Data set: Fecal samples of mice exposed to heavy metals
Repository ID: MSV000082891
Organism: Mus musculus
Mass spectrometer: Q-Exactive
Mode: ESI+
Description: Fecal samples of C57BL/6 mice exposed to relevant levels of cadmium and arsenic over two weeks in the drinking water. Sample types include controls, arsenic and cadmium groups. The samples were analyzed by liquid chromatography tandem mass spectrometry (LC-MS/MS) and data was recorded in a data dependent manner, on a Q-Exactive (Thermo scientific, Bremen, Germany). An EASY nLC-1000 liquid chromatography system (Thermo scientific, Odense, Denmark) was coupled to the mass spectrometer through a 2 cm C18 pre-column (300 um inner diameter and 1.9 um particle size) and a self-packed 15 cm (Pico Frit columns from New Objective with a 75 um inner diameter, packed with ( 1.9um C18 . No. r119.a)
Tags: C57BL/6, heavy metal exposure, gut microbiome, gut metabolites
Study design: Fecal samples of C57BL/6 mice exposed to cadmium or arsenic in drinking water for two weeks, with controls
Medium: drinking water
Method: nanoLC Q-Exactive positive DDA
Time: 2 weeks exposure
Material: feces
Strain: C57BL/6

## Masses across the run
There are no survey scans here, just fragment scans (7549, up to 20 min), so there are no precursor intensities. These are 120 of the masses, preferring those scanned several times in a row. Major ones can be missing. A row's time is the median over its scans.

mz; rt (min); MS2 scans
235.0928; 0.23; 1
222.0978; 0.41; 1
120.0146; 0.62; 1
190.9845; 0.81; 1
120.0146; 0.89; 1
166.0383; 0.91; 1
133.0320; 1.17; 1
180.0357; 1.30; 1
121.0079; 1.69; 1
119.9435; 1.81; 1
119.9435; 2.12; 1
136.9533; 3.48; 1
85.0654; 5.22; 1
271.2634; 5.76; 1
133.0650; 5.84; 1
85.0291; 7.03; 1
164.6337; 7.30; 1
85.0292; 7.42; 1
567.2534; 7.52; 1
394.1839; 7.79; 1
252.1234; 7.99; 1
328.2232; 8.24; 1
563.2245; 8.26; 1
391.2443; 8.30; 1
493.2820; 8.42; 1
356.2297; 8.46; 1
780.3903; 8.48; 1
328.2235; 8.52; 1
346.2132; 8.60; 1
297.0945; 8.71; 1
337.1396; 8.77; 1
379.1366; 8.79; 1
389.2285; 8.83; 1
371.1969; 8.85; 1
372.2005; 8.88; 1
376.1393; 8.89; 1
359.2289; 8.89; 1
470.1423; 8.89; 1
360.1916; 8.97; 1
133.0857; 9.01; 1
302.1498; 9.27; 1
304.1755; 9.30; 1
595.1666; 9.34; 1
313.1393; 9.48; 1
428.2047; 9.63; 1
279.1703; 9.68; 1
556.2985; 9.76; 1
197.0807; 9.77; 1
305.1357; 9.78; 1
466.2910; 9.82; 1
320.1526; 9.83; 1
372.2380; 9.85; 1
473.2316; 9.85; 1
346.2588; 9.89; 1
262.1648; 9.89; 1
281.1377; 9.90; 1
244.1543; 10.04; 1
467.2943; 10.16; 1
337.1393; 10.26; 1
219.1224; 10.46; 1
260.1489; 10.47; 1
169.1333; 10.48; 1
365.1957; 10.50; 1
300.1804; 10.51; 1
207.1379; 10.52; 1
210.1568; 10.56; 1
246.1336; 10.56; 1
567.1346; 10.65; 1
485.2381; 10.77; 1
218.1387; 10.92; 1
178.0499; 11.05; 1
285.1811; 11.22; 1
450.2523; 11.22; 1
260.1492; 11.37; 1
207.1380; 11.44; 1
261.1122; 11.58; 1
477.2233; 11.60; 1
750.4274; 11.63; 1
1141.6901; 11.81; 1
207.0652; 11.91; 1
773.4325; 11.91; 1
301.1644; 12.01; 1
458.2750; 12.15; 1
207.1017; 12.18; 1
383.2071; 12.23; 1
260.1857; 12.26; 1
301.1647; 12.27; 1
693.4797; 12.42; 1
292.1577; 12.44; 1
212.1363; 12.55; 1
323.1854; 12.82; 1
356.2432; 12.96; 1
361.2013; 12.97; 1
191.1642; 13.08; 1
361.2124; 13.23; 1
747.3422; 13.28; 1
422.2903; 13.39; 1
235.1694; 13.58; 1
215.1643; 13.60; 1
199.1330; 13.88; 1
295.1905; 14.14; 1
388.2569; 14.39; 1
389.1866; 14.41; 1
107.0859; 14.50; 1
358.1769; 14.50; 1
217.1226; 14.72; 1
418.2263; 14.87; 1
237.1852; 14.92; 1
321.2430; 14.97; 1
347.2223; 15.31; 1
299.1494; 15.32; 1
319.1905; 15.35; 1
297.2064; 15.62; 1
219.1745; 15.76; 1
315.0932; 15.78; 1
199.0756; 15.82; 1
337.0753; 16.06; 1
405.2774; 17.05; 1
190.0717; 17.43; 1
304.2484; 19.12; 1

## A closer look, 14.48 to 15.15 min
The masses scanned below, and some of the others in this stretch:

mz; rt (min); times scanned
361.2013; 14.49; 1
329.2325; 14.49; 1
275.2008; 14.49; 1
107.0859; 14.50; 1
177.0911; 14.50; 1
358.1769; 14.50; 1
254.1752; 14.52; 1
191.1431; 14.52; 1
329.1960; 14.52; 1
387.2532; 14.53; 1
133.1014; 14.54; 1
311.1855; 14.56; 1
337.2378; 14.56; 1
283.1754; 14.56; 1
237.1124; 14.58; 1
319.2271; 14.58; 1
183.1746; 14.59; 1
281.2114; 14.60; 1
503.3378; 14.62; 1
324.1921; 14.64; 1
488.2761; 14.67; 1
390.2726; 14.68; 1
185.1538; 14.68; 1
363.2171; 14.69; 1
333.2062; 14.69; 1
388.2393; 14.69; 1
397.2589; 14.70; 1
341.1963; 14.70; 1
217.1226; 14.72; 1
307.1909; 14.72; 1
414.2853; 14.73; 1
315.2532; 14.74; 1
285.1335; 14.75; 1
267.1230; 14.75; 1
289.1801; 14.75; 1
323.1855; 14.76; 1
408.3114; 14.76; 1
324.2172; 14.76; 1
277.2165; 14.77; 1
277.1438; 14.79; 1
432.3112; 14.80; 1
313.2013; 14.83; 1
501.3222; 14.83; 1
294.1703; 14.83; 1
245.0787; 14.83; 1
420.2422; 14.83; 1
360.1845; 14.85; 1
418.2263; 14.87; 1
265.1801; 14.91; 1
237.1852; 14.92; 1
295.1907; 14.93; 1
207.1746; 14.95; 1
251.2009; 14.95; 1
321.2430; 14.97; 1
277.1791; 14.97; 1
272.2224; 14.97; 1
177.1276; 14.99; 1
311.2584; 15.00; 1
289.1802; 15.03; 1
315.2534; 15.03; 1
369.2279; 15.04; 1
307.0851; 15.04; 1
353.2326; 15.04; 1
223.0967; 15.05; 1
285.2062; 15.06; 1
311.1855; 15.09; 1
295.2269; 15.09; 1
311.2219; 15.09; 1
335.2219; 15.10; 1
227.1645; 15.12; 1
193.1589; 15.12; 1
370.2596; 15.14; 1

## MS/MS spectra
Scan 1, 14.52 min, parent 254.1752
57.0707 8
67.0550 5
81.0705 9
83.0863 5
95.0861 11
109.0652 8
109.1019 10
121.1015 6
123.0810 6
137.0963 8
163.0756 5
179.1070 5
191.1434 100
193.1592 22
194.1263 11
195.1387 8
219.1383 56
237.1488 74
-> Likely formula C14H20O3 ([M+NH4]+, ion C14H24NO3+). Confidence 0.99.
Peak assignments:
237.1488: C14H21O3+ (NH3 lost)
219.1383: C14H19O2+ (H2O + NH3 lost)
195.1387: C12H19O2+ (C2H5NO lost)
193.1592: C13H21O+ (CH3NO2 lost)
191.1434: C13H19O+ (CH5NO2 lost)
179.1070: C11H15O2+ (C3H9NO lost)
137.0963: C9H13O+ (C5H11NO2 lost)
123.0810: C8H11O+ (C6H13NO2 lost)
121.1015: C9H13+ (C5H11NO3 lost)
109.1019: C8H13+ (C6H11NO3 lost)
109.0652: C7H9O+ (C7H15NO2 lost)
95.0861: C7H11+ (C7H13NO3 lost)
83.0863: C6H11+ (C8H13NO3 lost)
81.0705: C6H9+ (C8H15NO3 lost)
67.0550: C5H7+ (C9H17NO3 lost)
57.0707: C4H9+ (C10H15NO3 lost)

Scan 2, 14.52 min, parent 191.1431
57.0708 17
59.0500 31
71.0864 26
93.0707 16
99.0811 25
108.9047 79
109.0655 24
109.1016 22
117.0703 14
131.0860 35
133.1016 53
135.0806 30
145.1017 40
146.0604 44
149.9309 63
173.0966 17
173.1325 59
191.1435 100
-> Ion formula C13H19O+; adduct and structure open. Confidence 1.00.
Peak assignments:
191.1435: C13H19O+ precursor
173.1325: C13H17+ (H2O lost)
145.1017: C11H13+ (C2H6O lost)
135.0806: C9H11O+ (C4H8 lost)
133.1016: C10H13+ (C3H6O lost)
131.0860: C10H11+ (C3H8O lost)
117.0703: C9H9+ (C4H10O lost)
109.1016: C8H13+ (C5H6O lost)
109.0655: C7H9O+ (C6H10 lost)
99.0811: C6H11O+ (C7H8 lost)
93.0707: C7H9+ (C6H10O lost)
71.0864: C5H11+ (C8H8O lost)
59.0500: C3H7O+ (C10H12 lost)
57.0708: C4H9+ (C9H10O lost)
Structure candidates for C13H18O [M+H]+, most likely first:
4-(2,6,6-trimethylcyclohex-2-en-1-ylidene)but-3-en-2-one, CC(=O)C=C=C1C(C)=CCCC1(C)C, p=0.11
4-(6,6-dimethyl-2-bicyclo[3.1.1]hept-2-enyl)but-3-en-2-one, CC(=O)C=CC1=CCC2CC1C2(C)C, p=0.08
something else, p=0.81

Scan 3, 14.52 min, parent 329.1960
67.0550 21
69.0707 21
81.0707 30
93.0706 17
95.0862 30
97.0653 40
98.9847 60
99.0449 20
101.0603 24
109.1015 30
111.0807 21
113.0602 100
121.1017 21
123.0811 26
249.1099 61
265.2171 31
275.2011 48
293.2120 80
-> Tentative composition C17H29O6+. This ion alone may not settle the call. Confidence 0.75.
Peak assignments:
123.0811: C8H11O+
121.1017: C9H13+
113.0602: C6H9O2+
111.0807: C7H11O+
109.1015: C8H13+
101.0603: C5H9O2+
99.0449: C5H7O2+
97.0653: C6H9O+
95.0862: C7H11+
93.0706: C7H9+
81.0707: C6H9+
69.0707: C5H9+
67.0550: C5H7+

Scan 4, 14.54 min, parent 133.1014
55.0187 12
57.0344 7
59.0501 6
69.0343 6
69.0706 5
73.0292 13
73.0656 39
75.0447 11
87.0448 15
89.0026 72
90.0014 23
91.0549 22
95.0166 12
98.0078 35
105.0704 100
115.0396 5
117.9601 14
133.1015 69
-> Ion formula C10H13+; adduct and structure open. This scan alone may not settle the call. Much of the strong signal is not assigned to this ion.

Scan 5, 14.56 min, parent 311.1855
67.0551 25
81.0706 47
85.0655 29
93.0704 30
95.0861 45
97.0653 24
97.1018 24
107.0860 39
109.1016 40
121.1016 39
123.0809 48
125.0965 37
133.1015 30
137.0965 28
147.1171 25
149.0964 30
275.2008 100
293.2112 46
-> Tentative composition C17H27O5+. Confidence 0.78.
Peak assignments:
149.0964: C10H13O+ (C7H14O4 lost)
147.1171: C11H15+ (C6H12O5 lost)
137.0965: C9H13O+ (C8H14O4 lost)
133.1015: C10H13+ (C7H14O5 lost)
125.0965: C8H13O+ (C9H14O4 lost)
123.0809: C8H11O+ (C9H16O4 lost)
121.1016: C9H13+ (C8H14O5 lost)
109.1016: C8H13+
107.0860: C8H11+
97.1018: C7H13+
97.0653: C6H9O+
95.0861: C7H11+
93.0704: C7H9+
85.0655: C5H9O+
81.0706: C6H9+
67.0551: C5H7+

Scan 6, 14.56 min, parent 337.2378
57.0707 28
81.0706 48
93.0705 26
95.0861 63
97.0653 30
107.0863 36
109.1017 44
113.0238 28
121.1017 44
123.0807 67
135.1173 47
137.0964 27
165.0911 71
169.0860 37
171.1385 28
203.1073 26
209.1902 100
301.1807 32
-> Likely formula C20H32O4 ([M+H]+, ion C20H33O4+). Confidence 0.74.
Peak assignments:
209.1902: C14H25O+ (C6H8O3 lost)
171.1385: C10H19O2+ (C10H14O2 lost)
169.0860: C9H13O3+ (C11H20O lost)
165.0911: C10H13O2+ (C10H20O2 lost)
137.0964: C9H13O+
135.1173: C10H15+
123.0807: C8H11O+
121.1017: C9H13+
113.0238: C5H5O3+
109.1017: C8H13+
107.0863: C8H11+
97.0653: C6H9O+
95.0861: C7H11+
93.0705: C7H9+
81.0706: C6H9+
57.0707: C4H9+

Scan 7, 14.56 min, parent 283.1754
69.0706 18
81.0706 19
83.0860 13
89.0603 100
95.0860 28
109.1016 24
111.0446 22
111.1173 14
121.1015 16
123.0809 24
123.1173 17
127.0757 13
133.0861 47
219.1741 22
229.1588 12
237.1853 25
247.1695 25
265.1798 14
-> Small ions: 89.0603 C4H9O2+, 83.0860 C6H11+, 81.0706 C6H9+, 69.0706 C5H9+. Possible markers: 89.0603 (polyethylene glycol unit). Formula candidates: C12H27O7+, score 0.39. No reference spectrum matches.

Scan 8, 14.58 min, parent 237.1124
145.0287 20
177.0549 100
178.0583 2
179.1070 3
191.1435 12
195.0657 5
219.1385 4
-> Tentatively propan-2-yl (E)-3-(4-hydroxy-3-methoxyphenyl)prop-2-enoate, COc1cc(C=CC(=O)OC(C)C)ccc1O or a related isomer (C13H16O4, [M+H]+). Confidence 0.50. Likely class: Cinnamic acids and derivatives.
Peak assignments:
195.0657: C10H11O4+ (C3H6 lost)
177.0549: C10H9O3+ (C3H8O lost)
Structure candidates for C13H16O4 [M+H]+, most likely first:
propan-2-yl (E)-3-(4-hydroxy-3-methoxyphenyl)prop-2-enoate, COc1cc(C=CC(=O)OC(C)C)ccc1O, p=0.22
propyl (E)-3-(4-hydroxy-3-methoxyphenyl)prop-2-enoate, CCCOC(=O)C=Cc1ccc(O)c(OC)c1, p=0.12
something else, p=0.66

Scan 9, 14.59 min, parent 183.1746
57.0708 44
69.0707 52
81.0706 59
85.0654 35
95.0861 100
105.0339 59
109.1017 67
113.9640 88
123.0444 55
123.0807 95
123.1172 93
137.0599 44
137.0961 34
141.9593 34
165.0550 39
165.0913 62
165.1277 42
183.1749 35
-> Likely formula C12H22O ([M+H]+, ion C12H23O+).

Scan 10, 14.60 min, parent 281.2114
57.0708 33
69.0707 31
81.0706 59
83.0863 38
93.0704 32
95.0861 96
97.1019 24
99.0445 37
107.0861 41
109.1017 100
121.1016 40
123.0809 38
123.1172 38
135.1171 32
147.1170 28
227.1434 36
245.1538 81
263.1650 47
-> Ion formula C17H29O3+; adduct and structure open. Confidence 1.00.
Peak assignments:
147.1170: C11H15+ (C6H14O3 lost)
135.1171: C10H15+ (C7H14O3 lost)
123.1172: C9H15+ (C8H14O3 lost)
123.0809: C8H11O+ (C9H18O2 lost)
121.1016: C9H13+ (C8H16O3 lost)
109.1017: C8H13+ (C9H16O3 lost)
107.0861: C8H11+ (C9H18O3 lost)
99.0445: C5H7O2+ (C12H22O lost)
97.1019: C7H13+ (C10H16O3 lost)
95.0861: C7H11+ (C10H18O3 lost)
93.0704: C7H9+ (C10H20O3 lost)
83.0863: C6H11+ (C11H18O3 lost)
81.0706: C6H9+
69.0707: C5H9+
57.0708: C4H9+

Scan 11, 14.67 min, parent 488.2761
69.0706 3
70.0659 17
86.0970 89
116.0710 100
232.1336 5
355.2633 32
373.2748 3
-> Likely formula C26H37N3O6 ([M+H]+, ion C26H38N3O6+). Confidence 0.80. Likely class: Carboxylic acids and derivatives.
Peak assignments:
232.1336: C14H18NO2+
116.0710: C5H10NO2+
86.0970: C5H12N+
70.0659: C4H8N+
Structure candidates for C26H37N3O6 [M+H]+, most likely first:
CCC(C)C(NC(=O)C(=O)Cc1ccccc1)C(=O)NC(C(=O)N1CCCC1C(=O)O)C(C)CC (in silico), p=0.09
CCC(C)C(NC(=O)C(CC(C)C)NC(=O)C(=O)Cc1ccccc1)C(=O)N1CCCC1C(=O)O (in silico), p=0.03
something else, p=0.88

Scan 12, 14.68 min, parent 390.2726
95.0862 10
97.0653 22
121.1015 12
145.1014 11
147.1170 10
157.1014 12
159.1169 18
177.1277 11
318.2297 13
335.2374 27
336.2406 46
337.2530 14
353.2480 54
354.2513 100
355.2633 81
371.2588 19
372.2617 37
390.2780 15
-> Ion formula C24H37O4+; adduct and structure open. What was isolated is the M+1 isotope of that ion.

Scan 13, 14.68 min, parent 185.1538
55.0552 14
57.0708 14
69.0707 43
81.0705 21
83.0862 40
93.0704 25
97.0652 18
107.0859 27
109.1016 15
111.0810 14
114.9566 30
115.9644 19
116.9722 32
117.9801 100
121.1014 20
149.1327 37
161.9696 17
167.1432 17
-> Likely formula C11H20O2 ([M+H]+, ion C11H21O2+). Confidence 0.95.
Peak assignments:
167.1432: C11H19O+ (H2O lost)
149.1327: C11H17+ (2 H2O lost)
121.1014: C9H13+
111.0810: C7H11O+ (C4H10O lost)
109.1016: C8H13+ (C3H8O2 lost)
107.0859: C8H11+
97.0652: C6H9O+ (C5H12O lost)
93.0704: C7H9+
83.0862: C6H11+ (C5H10O2 lost)
81.0705: C6H9+ (C5H12O2 lost)
69.0707: C5H9+ (C6H12O2 lost)
57.0708: C4H9+ (C7H12O2 lost)
55.0552: C4H7+ (C7H14O2 lost)

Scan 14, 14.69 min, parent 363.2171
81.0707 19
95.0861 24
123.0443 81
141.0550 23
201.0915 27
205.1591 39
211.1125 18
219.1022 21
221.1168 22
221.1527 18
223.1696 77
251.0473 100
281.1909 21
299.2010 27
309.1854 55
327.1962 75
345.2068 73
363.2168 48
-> Likely formula C21H30O5 ([M+H]+, ion C21H31O5+). Confidence 0.95. Likely class: Prenol lipids.
Peak assignments:
363.2168: C21H31O5+ precursor
345.2068: C21H29O4+ (H2O lost)
327.1962: C21H27O3+ (2 H2O lost)
309.1854: C21H25O2+ (3 H2O lost)
299.2010: C20H27O2+ (CH2O2 + H2O lost)
281.1909: C20H25O+
223.1696: C14H23O2+ (C7H8O3 lost)
219.1022: C13H15O3+ (C8H16O2 lost)
205.1591: C14H21O+ (C7H10O4 lost)
201.0915: C13H13O2+ (C8H18O3 lost)
141.0550: C7H9O3+
123.0443: C7H7O2+
95.0861: C7H11+
81.0707: C6H9+
Structure candidates for C21H30O5 [M+H]+, most likely first:
Tricycloalternarene K, CC(CCCC(C)C1=CCC2(C)OC3=C(CC12)C(=O)CCC3O)C(=O)O, p=0.08
CC(CCCC(C)C1=CCC2(C)OC3=C(CC12)C(=O)C(O)CC3)C(=O)O, p=0.04
CC(C=O)=CCCC(C)C1=CCC(C)(O)C1CC1=C(O)CCC(O)C1=O, p=0.03
something else, p=0.85

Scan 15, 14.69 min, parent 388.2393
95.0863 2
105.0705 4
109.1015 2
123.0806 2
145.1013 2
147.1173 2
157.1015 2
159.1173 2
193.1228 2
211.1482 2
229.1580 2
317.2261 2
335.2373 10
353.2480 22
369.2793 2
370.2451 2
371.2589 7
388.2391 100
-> Small ions: 159.1173 C12H15+, 157.1015 C12H13+, 147.1173 C11H15+, 145.1013 C11H13+, 109.1015 C8H13+, 105.0705 C8H9+, 95.0863 C7H11+. No confident formula. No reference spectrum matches.

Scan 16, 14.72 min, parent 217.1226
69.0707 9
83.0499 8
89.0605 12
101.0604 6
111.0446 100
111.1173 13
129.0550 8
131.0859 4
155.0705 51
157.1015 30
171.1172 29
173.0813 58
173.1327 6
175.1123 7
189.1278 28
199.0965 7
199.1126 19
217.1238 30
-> Ion formula C14H17O2+; adduct and structure open. Confidence 0.97.
Peak assignments:
217.1238: C14H17O2+ precursor
199.1126: C14H15O+ (H2O lost)
189.1278: C13H17O+ (CO lost)
175.1123: C12H15O+ (C2H2O lost)
173.1327: C13H17+ (CO2 lost)
171.1172: C13H15+ (CH2O2 lost)
157.1015: C12H13+ (C2H4O2 lost)
131.0859: C10H11+ (C4H6O2 lost)
111.0446: C6H7O2+ (C8H10 lost)
101.0604: C5H9O2+ (C9H8 lost)
83.0499: C5H7O+ (C9H10O lost)
69.0707: C5H9+ (C9H8O2 lost)

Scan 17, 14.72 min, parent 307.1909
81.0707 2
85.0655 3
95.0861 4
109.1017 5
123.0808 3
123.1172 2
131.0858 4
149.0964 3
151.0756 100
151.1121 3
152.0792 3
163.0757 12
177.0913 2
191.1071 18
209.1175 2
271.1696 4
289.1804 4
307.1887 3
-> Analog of 5'-Carboxy-alpha-chromanol (Cc1c(C)c2c(c(C)c1O)CCC(C)(CCCC(C)C(=O)O)O2); mass difference -14.0157, -CH2. Likely C18H26O4, observed as [M+H]+. The scaffold is a hypothesis.
Peak assignments:
307.1887: C18H27O4+ precursor
289.1804: C18H25O3+ (H2O lost)
191.1071: C12H15O2+ (C6H12O2 lost)
177.0913: C11H13O2+ (C7H14O2 lost)
163.0757: C10H11O2+ (C8H16O2 lost)
151.1121: C10H15O+ (C8H12O3 lost)
151.0756: C9H11O2+ (C9H16O2 lost)
131.0858: C10H11+ (C8H16O4 lost)
123.1172: C9H15+ (C9H12O4 lost)
123.0808: C8H11O+ (C10H16O3 lost)
109.1017: C8H13+ (C10H14O4 lost)
95.0861: C7H11+
81.0707: C6H9+

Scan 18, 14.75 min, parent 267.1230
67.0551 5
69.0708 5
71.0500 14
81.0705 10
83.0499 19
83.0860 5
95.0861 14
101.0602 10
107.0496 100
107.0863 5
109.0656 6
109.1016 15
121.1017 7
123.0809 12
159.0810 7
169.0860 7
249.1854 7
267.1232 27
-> Ion formula C14H19O5+; adduct and structure open. Confidence 1.00.
Peak assignments:
267.1232: C14H19O5+ precursor
169.0860: C9H13O3+ (C5H6O2 lost)
159.0810: C11H11O+ (C3H8O4 lost)
123.0809: C8H11O+ (C6H8O4 lost)
121.1017: C9H13+ (C5H6O5 lost)
109.1016: C8H13+ (C6H6O5 lost)
109.0656: C7H9O+ (C7H10O4 lost)
107.0863: C8H11+ (C6H8O5 lost)
107.0496: C7H7O+ (C7H12O4 lost)
101.0602: C5H9O2+ (C9H10O3 lost)
95.0861: C7H11+ (C7H8O5 lost)
83.0860: C6H11+ (C8H8O5 lost)
83.0499: C5H7O+ (C9H12O4 lost)
81.0705: C6H9+ (C8H10O5 lost)
71.0500: C4H7O+ (C10H12O4 lost)
69.0708: C5H9+ (C9H10O5 lost)
67.0551: C5H7+

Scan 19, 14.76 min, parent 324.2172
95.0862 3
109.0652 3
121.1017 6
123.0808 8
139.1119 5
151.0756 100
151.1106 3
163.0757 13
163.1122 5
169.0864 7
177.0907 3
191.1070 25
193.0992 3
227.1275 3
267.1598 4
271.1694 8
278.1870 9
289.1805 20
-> Elutes with scan 17, and together they fit one molecule, C18H26O4, as [M+H]+ there and [M+NH4]+ here. So this ion is probably C18H30NO4+.
Peak assignments:
289.1805: C18H25O3+ (H2O + NH3 lost)
271.1694: C18H23O2+ (2 H2O + NH3 lost)
267.1598: C15H23O4+ (C3H7N lost)
191.1070: C12H15O2+ (C6H15NO2 lost)
169.0864: C9H13O3+ (C9H17NO lost)
163.1122: C11H15O+ (C7H15NO3 lost)
163.0757: C10H11O2+ (C8H19NO2 lost)
151.0756: C9H11O2+ (C9H19NO2 lost)
139.1119: C9H15O+ (C9H15NO3 lost)
123.0808: C8H11O+
121.1017: C9H13+
Structure candidates for C18H26O4 [M+NH4]+, most likely first:
5'-Carboxy-gamma-chromanol, Cc1c(O)cc2c(c1C)OC(C)(CCCC(C)C(=O)O)CC2, p=0.49
something else, p=0.51

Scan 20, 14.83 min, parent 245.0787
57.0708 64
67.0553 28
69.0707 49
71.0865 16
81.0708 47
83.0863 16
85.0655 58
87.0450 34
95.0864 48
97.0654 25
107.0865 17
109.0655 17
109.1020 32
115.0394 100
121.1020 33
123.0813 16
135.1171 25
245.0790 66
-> Tentative composition C12H14NaO4+. Confidence 0.56.
Peak assignments:
245.0790: C12H14NaO4+ precursor
123.0813: C8H11O+ (C4H3NaO3 lost)
121.1020: C9H13+ (C3HNaO4 lost)
115.0394: C5H7O3+ (C7H7NaO lost)
109.1020: C8H13+ (C4HNaO4 lost)
109.0655: C7H9O+ (C5H5NaO3 lost)
107.0865: C8H11+ (C4H3NaO4 lost)
97.0654: C6H9O+ (C6H5NaO3 lost)
95.0864: C7H11+ (C5H3NaO4 lost)
87.0450: C4H7O2+ (C8H7NaO2 lost)
85.0655: C5H9O+ (C7H5NaO3 lost)
83.0863: C6H11+ (C6H3NaO4 lost)
81.0708: C6H9+ (C6H5NaO4 lost)
71.0865: C5H11+ (C7H3NaO4 lost)
69.0707: C5H9+ (C7H5NaO4 lost)
67.0553: C5H7+ (C7H7NaO4 lost)
57.0708: C4H9+ (C8H5NaO4 lost)

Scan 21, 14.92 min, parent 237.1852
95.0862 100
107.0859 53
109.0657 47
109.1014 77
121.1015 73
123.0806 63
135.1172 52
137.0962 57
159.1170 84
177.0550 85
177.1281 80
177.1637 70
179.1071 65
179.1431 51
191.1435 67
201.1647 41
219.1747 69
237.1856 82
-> Likely formula C15H24O2 ([M+H]+, ion C15H25O2+). Confidence 0.82.
Peak assignments:
237.1856: C15H25O2+ precursor
219.1747: C15H23O+ (H2O lost)
201.1647: C15H21+ (2 H2O lost)
191.1435: C13H19O+ (C2H6O lost)
179.1431: C12H19O+ (C3H6O lost)
179.1071: C11H15O2+ (C4H10 lost)
177.1637: C13H21+ (C2H4O2 lost)
177.1281: C12H17O+ (C3H8O lost)
159.1170: C12H15+
137.0962: C9H13O+ (C6H12O lost)
135.1172: C10H15+ (C5H10O2 lost)
123.0806: C8H11O+ (C7H14O lost)
121.1015: C9H13+ (C6H12O2 lost)
109.1014: C8H13+ (C7H12O2 lost)
109.0657: C7H9O+ (C8H16O lost)
107.0859: C8H11+ (C7H14O2 lost)
95.0862: C7H11+ (C8H14O2 lost)

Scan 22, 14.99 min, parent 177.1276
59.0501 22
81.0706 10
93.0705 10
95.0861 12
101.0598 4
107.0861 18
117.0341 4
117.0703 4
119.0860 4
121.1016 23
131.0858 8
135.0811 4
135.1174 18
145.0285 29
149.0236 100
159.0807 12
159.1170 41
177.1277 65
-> Ion formula C12H17O+; adduct and structure open. Confidence 1.00.
Peak assignments:
177.1277: C12H17O+ precursor
159.1170: C12H15+ (H2O lost)
135.1174: C10H15+ (C2H2O lost)
135.0811: C9H11O+ (C3H6 lost)
131.0858: C10H11+ (C2H6O lost)
121.1016: C9H13+ (C3H4O lost)
117.0703: C9H9+ (C3H8O lost)
107.0861: C8H11+ (C4H6O lost)
95.0861: C7H11+ (C5H6O lost)
93.0705: C7H9+ (C5H8O lost)
81.0706: C6H9+ (C6H8O lost)
59.0501: C3H7O+ (C9H10 lost)

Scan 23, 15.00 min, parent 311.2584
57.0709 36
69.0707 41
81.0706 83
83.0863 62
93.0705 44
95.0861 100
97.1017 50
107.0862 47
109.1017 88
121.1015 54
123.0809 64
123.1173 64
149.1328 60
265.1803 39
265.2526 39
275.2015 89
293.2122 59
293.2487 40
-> Ion formula C19H35O3+; adduct and structure open. Confidence 1.00.
Peak assignments:
293.2487: C19H33O2+ (H2O lost)
265.2526: C18H33O+ (CH2O2 lost)
149.1328: C11H17+ (C8H18O3 lost)
123.1173: C9H15+ (C10H20O3 lost)
123.0809: C8H11O+ (C11H24O2 lost)
121.1015: C9H13+ (C10H22O3 lost)
109.1017: C8H13+
107.0862: C8H11+
97.1017: C7H13+
95.0861: C7H11+
93.0705: C7H9+
83.0863: C6H11+
81.0706: C6H9+
69.0707: C5H9+
57.0709: C4H9+

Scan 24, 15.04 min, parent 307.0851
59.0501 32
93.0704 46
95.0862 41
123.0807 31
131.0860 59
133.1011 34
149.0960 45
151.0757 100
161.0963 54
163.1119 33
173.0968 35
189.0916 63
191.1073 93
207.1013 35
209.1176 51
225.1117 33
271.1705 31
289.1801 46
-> Small ions: 133.1011 C10H13+, 131.0860 C10H11+, 95.0862 C7H11+, 93.0704 C7H9+, 59.0501 C3H7O+. No confident formula. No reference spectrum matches.

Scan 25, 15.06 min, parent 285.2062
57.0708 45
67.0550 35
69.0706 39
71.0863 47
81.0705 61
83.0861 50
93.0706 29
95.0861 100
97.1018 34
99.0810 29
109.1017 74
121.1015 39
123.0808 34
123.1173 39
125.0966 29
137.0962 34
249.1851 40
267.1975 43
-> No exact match. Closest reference: FA 14:1 ([M+H]+ 227.2006), shifted by +58.0055 (+C2H2O2). That gives C16H28O4 ([M+H]+). The link is tentative.
Peak assignments:
267.1975: C16H27O3+ (H2O lost)
249.1851: C16H25O2+ (2 H2O lost)
125.0966: C8H13O+ (C8H16O3 lost)
123.1173: C9H15+ (C7H14O4 lost)
121.1015: C9H13+ (C7H16O4 lost)
109.1017: C8H13+ (C8H16O4 lost)
99.0810: C6H11O+ (C10H18O3 lost)
97.1018: C7H13+ (C9H16O4 lost)
95.0861: C7H11+ (C9H18O4 lost)
93.0706: C7H9+ (C9H20O4 lost)
83.0861: C6H11+
81.0705: C6H9+
71.0863: C5H11+
69.0706: C5H9+
67.0550: C5H7+
57.0708: C4H9+

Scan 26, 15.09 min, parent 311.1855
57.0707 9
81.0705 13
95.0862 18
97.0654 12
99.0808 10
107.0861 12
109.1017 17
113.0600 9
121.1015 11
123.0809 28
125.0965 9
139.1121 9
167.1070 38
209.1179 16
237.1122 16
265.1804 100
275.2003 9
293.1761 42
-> Ion formula C17H27O5+; adduct and structure open. Confidence 0.97.
Peak assignments:
293.1761: C17H25O4+ (H2O lost)
265.1804: C16H25O3+ (CH2O2 lost)
237.1122: C13H17O4+ (C4H10O lost)
209.1179: C12H17O3+ (C5H10O2 lost)
167.1070: C10H15O2+ (C7H12O3 lost)
139.1121: C9H15O+ (C8H12O4 lost)
125.0965: C8H13O+ (C9H14O4 lost)
123.0809: C8H11O+ (C9H16O4 lost)
121.1015: C9H13+ (C8H14O5 lost)
113.0600: C6H9O2+ (C11H18O3 lost)
109.1017: C8H13+
107.0861: C8H11+
99.0808: C6H11O+
97.0654: C6H9O+
95.0862: C7H11+
81.0705: C6H9+
57.0707: C4H9+

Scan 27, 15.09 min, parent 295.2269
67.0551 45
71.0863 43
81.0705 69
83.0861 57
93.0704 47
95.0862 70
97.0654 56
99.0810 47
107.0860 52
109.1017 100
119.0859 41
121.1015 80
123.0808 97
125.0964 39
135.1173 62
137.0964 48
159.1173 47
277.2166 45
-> Ion formula C18H31O3+; adduct and structure open. Confidence 1.00.
Peak assignments:
277.2166: C18H29O2+ (H2O lost)
159.1173: C12H15+
137.0964: C9H13O+ (C9H18O2 lost)
135.1173: C10H15+ (C8H16O3 lost)
125.0964: C8H13O+ (C10H18O2 lost)
123.0808: C8H11O+ (C10H20O2 lost)
121.1015: C9H13+ (C9H18O3 lost)
119.0859: C9H11+ (C9H20O3 lost)
109.1017: C8H13+ (C10H18O3 lost)
107.0860: C8H11+ (C10H20O3 lost)
99.0810: C6H11O+ (C12H20O2 lost)
97.0654: C6H9O+ (C12H22O2 lost)
95.0862: C7H11+
93.0704: C7H9+
83.0861: C6H11+
81.0705: C6H9+
71.0863: C5H11+
67.0551: C5H7+

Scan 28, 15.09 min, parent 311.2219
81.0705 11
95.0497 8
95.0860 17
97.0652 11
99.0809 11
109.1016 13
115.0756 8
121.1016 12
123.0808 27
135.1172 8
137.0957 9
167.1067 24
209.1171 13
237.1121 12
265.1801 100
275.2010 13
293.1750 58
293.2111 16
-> Ion formula C18H31O4+; adduct and structure open. Confidence 1.00.
Peak assignments:
293.2111: C18H29O3+ (H2O lost)
275.2010: C18H27O2+ (2 H2O lost)
265.1801: C16H25O3+ (C2H6O lost)
209.1171: C12H17O3+ (C6H14O lost)
167.1067: C10H15O2+ (C8H16O2 lost)
137.0957: C9H13O+ (C9H18O3 lost)
135.1172: C10H15+ (C8H16O4 lost)
123.0808: C8H11O+ (C10H20O3 lost)
121.1016: C9H13+ (C9H18O4 lost)
115.0756: C6H11O2+ (C12H20O2 lost)
109.1016: C8H13+
99.0809: C6H11O+
97.0652: C6H9O+
95.0860: C7H11+
95.0497: C6H7O+
81.0705: C6H9+

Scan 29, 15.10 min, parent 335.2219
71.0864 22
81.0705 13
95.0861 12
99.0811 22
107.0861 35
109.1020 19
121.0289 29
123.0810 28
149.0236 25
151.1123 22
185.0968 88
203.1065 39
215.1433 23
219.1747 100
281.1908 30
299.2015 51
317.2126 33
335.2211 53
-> Ion formula C20H31O4+; adduct and structure open. Confidence 1.00.
Peak assignments:
335.2211: C20H31O4+ precursor
317.2126: C20H29O3+ (H2O lost)
299.2015: C20H27O2+ (2 H2O lost)
281.1908: C20H25O+ (3 H2O lost)
219.1747: C15H23O+ (C5H8O3 lost)
215.1433: C15H19O+ (C5H12O3 lost)
203.1065: C13H15O2+ (C7H16O2 lost)
151.1123: C10H15O+ (C10H16O3 lost)
149.0236: C8H5O3+ (C12H26O lost)
123.0810: C8H11O+
121.0289: C7H5O2+
109.1020: C8H13+
107.0861: C8H11+
99.0811: C6H11O+
95.0861: C7H11+
81.0705: C6H9+
71.0864: C5H11+

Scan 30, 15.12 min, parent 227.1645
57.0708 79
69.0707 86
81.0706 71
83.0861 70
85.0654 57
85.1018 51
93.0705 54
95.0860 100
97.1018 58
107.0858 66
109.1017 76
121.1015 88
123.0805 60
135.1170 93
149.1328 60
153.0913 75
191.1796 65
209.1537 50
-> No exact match. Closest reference: 5-Dodecanolide, CCCCCCCC1CCCC(=O)O1 ([M+H]+ 199.1693), shifted by +27.9949 (+CO). Likely C13H22O3, observed as [M+H]+. The link is tentative.
Peak assignments:
209.1537: C13H21O2+ (H2O lost)
153.0913: C9H13O2+ (C4H10O lost)
135.1170: C10H15+ (C3H8O3 lost)
123.0805: C8H11O+ (C5H12O2 lost)
121.1015: C9H13+ (C4H10O3 lost)
109.1017: C8H13+ (C5H10O3 lost)
107.0858: C8H11+ (C5H12O3 lost)
97.1018: C7H13+ (C6H10O3 lost)
95.0860: C7H11+ (C6H12O3 lost)
93.0705: C7H9+ (C6H14O3 lost)
85.1018: C6H13+ (C7H10O3 lost)
85.0654: C5H9O+ (C8H14O2 lost)
83.0861: C6H11+ (C7H12O3 lost)
81.0706: C6H9+ (C7H14O3 lost)
69.0707: C5H9+ (C8H14O3 lost)
57.0708: C4H9+ (C9H14O3 lost)

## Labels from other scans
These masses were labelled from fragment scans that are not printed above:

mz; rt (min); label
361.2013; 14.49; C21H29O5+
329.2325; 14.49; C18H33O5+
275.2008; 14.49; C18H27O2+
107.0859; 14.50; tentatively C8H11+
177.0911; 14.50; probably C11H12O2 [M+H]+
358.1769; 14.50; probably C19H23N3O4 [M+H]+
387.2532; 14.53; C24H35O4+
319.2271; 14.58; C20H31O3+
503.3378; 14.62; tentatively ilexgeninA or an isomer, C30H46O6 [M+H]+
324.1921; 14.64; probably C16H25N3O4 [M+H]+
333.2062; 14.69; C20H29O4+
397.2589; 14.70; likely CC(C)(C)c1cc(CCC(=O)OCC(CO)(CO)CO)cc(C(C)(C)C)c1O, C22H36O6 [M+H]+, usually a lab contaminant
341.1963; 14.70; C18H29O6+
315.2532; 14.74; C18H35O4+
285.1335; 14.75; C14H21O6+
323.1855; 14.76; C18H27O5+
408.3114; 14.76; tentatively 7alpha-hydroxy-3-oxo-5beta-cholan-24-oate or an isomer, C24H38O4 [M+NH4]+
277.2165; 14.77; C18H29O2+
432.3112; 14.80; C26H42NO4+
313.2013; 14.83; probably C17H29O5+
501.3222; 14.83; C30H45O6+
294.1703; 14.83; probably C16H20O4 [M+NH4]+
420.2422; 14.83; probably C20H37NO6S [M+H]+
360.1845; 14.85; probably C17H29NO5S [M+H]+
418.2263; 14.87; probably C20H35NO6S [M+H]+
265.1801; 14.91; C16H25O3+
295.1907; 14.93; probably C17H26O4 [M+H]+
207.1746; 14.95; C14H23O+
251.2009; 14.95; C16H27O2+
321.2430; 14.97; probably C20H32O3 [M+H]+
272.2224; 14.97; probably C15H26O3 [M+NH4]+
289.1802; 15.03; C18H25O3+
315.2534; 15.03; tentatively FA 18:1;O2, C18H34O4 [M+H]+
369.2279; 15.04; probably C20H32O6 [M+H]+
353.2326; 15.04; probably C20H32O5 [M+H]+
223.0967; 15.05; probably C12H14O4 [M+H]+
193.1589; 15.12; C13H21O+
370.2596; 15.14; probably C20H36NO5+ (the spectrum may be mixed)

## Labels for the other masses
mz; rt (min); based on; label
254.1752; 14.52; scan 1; probably C14H20O3 [M+NH4]+
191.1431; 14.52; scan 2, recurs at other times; C13H19O+ (perhaps background, or a peak's tail)
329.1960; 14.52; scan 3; tentatively C17H29O6+
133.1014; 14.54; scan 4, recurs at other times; probably C10H13+ (the spectrum may be mixed) (perhaps background, or a peak's tail)
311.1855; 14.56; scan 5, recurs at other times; tentatively C17H27O5+ (perhaps background, or a peak's tail)
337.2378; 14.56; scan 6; probably C20H32O4 [M+H]+
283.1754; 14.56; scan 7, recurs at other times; no label (perhaps background, or a peak's tail)
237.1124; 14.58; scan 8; tentatively propan-2-yl (E)-3-(4-hydroxy-3-methoxyphenyl)prop-2-enoate or an isomer, C13H16O4 [M+H]+
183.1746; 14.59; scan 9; probably C12H22O [M+H]+
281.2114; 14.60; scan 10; C17H29O3+
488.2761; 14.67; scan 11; probably C26H37N3O6 [M+H]+
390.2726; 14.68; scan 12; perhaps an isotope peak of C24H37O4+
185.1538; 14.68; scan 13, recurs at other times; probably C11H20O2 [M+H]+ (perhaps background, or a peak's tail)
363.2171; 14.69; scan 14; probably C21H30O5 [M+H]+
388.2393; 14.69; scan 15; no label
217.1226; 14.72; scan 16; C14H17O2+
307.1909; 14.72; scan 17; probably C18H26O4 [M+H]+
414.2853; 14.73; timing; probably [M+NH4]+ of the molecule that gives 397.2589 (C22H36O6), usually a lab contaminant
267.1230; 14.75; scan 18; C14H19O5+
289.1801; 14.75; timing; probably [M+H-H2O]+ of the molecule that gives 307.1909 (C18H26O4)
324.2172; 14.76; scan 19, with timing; probably [M+NH4]+ of the molecule that gives 307.1909 (C18H26O4)
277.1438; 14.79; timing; probably [M+H]+ of the molecule that gives 294.1703 (C16H20O4)
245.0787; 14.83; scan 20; tentatively C12H14NaO4+
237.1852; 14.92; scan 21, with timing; probably [M+H-H2O]+ of the molecule that gives 272.2224 (C15H26O3)
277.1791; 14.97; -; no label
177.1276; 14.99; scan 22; C12H17O+
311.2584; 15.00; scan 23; C19H35O3+
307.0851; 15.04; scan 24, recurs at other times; no label (perhaps background, or a peak's tail)
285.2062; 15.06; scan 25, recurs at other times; probably C16H28O4 [M+H]+ (perhaps background, or a peak's tail)
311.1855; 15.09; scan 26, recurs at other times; C17H27O5+ (perhaps background, or a peak's tail)
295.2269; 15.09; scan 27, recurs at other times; C18H31O3+ (perhaps background, or a peak's tail)
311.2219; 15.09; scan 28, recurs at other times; C18H31O4+ (perhaps background, or a peak's tail)
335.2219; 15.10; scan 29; C20H31O4+
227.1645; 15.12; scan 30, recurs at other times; probably C13H22O3 [M+H]+ (perhaps background, or a peak's tail)

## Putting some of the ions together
- At 14.70 min, 2 masses probably come from one molecule, likely CC(C)(C)c1cc(CCC(=O)OCC(CO)(CO)CO)cc(C(C)(C)C)c1O (C22H36O6), usually a lab contaminant: 397.2589 [M+H]+ and 414.2853 [M+NH4]+.
- At 14.72 min, 3 masses probably come from one molecule, C18H26O4: 307.1909 [M+H]+, 324.2172 [M+NH4]+ and 289.1801 [M+H-H2O]+.
- At 14.83 min, 2 masses probably come from one molecule, C16H20O4: 294.1703 [M+NH4]+ and 277.1438 [M+H]+.
- At 14.97 min, 2 masses probably come from one molecule, C15H26O3: 272.2224 [M+NH4]+ and 237.1852 [M+H-H2O]+.